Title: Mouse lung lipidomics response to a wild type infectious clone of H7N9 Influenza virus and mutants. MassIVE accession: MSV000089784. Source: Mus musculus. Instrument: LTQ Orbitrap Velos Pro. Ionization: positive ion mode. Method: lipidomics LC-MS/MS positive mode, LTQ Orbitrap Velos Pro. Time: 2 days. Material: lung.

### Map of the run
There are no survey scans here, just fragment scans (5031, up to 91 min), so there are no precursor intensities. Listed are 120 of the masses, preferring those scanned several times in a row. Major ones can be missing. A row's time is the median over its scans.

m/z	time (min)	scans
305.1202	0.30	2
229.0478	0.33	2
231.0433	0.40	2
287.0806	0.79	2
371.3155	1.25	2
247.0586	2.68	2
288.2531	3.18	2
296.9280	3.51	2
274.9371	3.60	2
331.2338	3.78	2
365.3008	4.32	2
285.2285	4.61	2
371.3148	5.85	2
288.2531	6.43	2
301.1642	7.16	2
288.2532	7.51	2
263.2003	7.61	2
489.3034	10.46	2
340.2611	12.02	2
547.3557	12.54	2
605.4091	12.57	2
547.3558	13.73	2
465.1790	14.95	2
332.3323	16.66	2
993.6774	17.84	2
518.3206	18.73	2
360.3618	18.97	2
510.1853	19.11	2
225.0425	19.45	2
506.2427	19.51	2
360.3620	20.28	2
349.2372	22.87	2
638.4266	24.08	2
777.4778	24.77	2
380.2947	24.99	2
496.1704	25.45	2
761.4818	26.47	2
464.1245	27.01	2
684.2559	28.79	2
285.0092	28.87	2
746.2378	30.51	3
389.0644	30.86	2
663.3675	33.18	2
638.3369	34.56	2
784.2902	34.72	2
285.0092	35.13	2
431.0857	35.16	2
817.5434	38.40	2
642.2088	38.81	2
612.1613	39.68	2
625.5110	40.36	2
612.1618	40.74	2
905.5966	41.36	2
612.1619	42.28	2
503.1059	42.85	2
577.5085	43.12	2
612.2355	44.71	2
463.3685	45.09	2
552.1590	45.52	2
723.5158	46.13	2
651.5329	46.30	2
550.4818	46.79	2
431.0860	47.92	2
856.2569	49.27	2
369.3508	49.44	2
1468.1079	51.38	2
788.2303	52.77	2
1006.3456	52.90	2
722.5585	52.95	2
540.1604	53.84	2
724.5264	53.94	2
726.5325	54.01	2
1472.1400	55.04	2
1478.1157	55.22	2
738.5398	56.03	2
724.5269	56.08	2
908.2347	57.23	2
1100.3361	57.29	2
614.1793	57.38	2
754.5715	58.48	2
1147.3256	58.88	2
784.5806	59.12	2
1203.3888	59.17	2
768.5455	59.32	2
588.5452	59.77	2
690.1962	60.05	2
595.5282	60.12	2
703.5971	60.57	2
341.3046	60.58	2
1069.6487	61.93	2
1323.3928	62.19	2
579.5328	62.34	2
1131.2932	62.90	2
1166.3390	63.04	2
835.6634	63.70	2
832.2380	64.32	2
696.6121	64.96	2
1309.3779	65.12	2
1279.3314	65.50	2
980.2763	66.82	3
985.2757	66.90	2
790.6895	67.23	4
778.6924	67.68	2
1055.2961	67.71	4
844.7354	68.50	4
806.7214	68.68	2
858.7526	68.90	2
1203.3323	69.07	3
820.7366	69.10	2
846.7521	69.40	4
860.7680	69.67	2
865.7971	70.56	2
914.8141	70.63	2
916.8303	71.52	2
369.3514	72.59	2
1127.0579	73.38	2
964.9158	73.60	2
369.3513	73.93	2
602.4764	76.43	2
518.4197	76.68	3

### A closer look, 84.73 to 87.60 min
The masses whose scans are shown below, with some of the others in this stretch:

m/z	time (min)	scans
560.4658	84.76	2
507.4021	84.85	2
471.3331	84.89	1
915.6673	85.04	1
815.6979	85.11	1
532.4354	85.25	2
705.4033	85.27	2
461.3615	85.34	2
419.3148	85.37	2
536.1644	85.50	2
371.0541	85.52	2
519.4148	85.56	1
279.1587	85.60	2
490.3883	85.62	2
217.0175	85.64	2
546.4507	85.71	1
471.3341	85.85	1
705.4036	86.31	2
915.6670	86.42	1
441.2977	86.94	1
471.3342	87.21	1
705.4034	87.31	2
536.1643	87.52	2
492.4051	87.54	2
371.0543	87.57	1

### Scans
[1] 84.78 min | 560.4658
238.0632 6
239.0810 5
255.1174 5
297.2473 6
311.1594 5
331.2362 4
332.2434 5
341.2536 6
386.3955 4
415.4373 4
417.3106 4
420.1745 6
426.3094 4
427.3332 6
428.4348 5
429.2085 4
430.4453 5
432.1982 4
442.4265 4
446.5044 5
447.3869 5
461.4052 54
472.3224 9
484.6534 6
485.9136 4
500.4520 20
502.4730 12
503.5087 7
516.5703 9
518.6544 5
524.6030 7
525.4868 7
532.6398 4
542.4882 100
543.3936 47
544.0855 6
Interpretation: Composition C35H62NO4+; not identified further. A better scan would help confirm this.

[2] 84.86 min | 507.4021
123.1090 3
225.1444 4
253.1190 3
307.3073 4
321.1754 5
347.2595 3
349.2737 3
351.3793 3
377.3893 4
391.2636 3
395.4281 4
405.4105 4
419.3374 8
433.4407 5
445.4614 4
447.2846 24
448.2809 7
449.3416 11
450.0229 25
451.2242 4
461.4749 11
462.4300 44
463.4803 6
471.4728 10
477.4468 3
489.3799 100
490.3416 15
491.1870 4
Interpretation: Tentative composition C31H55O5+. A better scan would help confirm this. Some main peaks are unassigned, so the spectrum may be mixed.

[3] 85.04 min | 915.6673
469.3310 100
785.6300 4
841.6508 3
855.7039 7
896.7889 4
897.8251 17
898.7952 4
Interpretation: Tentative composition C56H92NaO8+.
Peak assignments:
- 469.3310 C30H45O4+

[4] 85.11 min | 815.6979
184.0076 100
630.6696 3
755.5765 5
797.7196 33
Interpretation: Tentative composition C47H96N2O6P+.

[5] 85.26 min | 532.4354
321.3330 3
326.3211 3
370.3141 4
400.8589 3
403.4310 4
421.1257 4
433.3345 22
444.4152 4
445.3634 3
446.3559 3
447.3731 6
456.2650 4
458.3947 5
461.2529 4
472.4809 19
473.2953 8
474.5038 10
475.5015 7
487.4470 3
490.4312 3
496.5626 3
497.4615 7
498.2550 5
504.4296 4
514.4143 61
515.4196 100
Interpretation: Tentative composition C33H58NO4+. A better scan would help confirm this. Some main peaks are unassigned, so the spectrum may be mixed.

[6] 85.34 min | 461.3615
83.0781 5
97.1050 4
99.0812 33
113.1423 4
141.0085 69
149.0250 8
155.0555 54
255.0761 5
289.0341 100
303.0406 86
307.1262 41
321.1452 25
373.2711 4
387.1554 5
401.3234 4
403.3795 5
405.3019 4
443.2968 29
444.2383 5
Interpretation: Composition C29H49O4+; not identified further. A better scan would help confirm this. Some main peaks are unassigned, so the spectrum may be mixed.

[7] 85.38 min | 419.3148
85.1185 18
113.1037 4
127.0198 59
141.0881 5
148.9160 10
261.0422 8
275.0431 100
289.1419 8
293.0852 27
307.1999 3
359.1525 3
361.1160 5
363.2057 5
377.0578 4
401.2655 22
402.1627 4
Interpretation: Tentative composition C26H43O4+. A better scan would help confirm this. Some main peaks are unassigned, so the spectrum may be mixed.

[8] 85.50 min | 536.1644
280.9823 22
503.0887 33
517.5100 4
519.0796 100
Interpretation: Likely siloxane background ion. A better scan would help confirm this.

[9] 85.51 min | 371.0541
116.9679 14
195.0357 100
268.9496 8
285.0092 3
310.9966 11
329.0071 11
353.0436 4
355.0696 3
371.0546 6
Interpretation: Likely metal adduct ion. A better scan would help confirm this.

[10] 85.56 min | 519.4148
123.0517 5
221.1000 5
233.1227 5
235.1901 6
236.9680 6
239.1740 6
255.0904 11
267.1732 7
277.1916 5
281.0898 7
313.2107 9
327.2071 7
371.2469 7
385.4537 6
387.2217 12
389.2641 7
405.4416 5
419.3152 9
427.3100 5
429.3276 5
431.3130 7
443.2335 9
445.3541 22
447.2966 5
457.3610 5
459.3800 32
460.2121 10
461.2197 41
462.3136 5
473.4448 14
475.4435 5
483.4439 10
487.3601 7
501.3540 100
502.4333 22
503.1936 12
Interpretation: Tentative composition C31H55N2O4+. A better scan would help confirm this.

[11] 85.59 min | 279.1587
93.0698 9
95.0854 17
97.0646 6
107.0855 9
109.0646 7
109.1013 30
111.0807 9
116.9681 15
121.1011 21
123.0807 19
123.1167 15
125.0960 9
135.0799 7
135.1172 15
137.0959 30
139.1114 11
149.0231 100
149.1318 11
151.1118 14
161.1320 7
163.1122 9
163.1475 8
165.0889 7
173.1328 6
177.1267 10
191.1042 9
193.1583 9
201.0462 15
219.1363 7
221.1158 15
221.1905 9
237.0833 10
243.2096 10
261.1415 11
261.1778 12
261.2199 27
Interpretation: [M+H]+ of C16H22O4; a weak lead is Dibutyl phthalate, CCCCOC(=O)c1ccccc1C(=O)OCCCC or something close to it.
Ranked candidates for C16H22O4 [M+H]+:
- Dibutyl phthalate, CCCCOC(=O)c1ccccc1C(=O)OCCCC 27%
- Butyl isobutyl phthalate, CCCCOC(=O)c1ccccc1C(=O)OCC(C)C 11%
- not listed 62%
Peak assignments:
- 93.0698 C7H9+
- 95.0854 C7H11+
- 97.0646 C6H9O+
- 107.0855 C8H11+
- 109.0646 C7H9O+
- 109.1013 C8H13+
- 111.0807 C7H11O+
- 121.1011 C9H13+
- 123.0807 C8H11O+
- 123.1167 C9H15+
- 125.0960 C8H13O+
- 135.0799 C9H11O+
- 135.1172 C10H15+
- 137.0959 C9H13O+
- 139.1114 C9H15O+
- 149.0231 C8H5O3+
- 149.1318 C11H17+
- 151.1118 C10H15O+
- 161.1320 C12H17+
- 163.1122 C11H15O+
- 163.1475 C12H19+
- 173.1328 C13H17+
- 177.1267 C12H17O+
- 193.1583 C13H21O+ loss of C3H2O3

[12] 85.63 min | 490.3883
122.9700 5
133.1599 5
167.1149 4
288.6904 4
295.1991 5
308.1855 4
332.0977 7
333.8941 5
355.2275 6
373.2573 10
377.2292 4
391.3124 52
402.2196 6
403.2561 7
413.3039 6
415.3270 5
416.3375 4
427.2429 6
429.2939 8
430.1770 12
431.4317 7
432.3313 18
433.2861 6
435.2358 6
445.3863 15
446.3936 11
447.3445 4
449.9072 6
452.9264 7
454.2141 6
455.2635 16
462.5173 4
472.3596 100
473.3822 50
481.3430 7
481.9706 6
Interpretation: Tentative composition C30H52NO4+.

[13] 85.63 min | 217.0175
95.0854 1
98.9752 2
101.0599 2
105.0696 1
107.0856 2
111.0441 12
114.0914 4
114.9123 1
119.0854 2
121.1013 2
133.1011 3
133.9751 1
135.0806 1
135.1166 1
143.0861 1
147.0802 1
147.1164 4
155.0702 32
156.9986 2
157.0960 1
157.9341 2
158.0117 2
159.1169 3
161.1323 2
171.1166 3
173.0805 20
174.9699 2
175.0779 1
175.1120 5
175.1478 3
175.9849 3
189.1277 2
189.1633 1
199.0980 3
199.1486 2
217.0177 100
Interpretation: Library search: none. Formula: undetermined. By mass alone: 111.0441 C6H7O2+.

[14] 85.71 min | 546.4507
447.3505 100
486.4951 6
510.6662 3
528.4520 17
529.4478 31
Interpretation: Tentative composition C34H60NO4+. A better scan would help confirm this.

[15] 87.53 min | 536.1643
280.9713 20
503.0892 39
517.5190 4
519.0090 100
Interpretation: Likely siloxane background ion. A better scan would help confirm this.

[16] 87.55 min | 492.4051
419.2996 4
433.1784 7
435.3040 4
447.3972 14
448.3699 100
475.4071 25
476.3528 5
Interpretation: Tentative composition C30H54NO4+. A better scan would help confirm this. Some main peaks are unassigned, so the spectrum may be mixed.

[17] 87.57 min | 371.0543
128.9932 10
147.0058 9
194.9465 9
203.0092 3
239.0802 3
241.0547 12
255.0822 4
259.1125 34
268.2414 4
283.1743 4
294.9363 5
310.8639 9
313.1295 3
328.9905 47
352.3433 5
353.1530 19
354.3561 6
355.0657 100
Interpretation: Likely metal adduct ion. A better scan would help confirm this.

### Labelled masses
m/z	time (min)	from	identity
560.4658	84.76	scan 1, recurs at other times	probably C35H62NO4+ (perhaps background, or a peak's tail)
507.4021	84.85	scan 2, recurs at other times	tentatively C31H55O5+ (the spectrum may be mixed) (perhaps background, or a peak's tail)
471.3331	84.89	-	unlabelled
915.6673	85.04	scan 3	tentatively C56H92NaO8+
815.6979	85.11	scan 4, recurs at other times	tentatively C47H96N2O6P+ (perhaps background, or a peak's tail)
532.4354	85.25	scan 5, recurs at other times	tentatively C33H58NO4+ (the spectrum may be mixed) (perhaps background, or a peak's tail)
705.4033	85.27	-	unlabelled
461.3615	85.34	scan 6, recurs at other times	probably C29H49O4+ (the spectrum may be mixed) (perhaps background, or a peak's tail)
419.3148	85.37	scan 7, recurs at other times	tentatively C26H43O4+ (the spectrum may be mixed) (perhaps background, or a peak's tail)
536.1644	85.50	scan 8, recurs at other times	probably a siloxane background ion (perhaps background, or a peak's tail)
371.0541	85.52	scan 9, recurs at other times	probably a metal adduct ion (perhaps background, or a peak's tail)
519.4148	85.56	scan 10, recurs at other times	tentatively C31H55N2O4+ (perhaps background, or a peak's tail)
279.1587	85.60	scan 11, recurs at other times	tentatively Dibutyl phthalate or an isomer, C16H22O4 [M+H]+, usually a lab contaminant (perhaps background, or a peak's tail)
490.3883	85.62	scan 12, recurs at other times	tentatively C30H52NO4+ (perhaps background, or a peak's tail)
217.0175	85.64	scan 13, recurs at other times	unlabelled (perhaps background, or a peak's tail)
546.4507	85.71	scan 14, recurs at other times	tentatively C34H60NO4+ (perhaps background, or a peak's tail)
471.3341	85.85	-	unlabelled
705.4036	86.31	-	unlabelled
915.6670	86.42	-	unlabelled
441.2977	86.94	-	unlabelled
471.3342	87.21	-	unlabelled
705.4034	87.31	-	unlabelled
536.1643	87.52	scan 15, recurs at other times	probably a siloxane background ion (perhaps background, or a peak's tail)
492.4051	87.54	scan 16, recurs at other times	tentatively C30H54NO4+ (the spectrum may be mixed) (perhaps background, or a peak's tail)
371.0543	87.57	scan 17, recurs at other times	probably a metal adduct ion (perhaps background, or a peak's tail)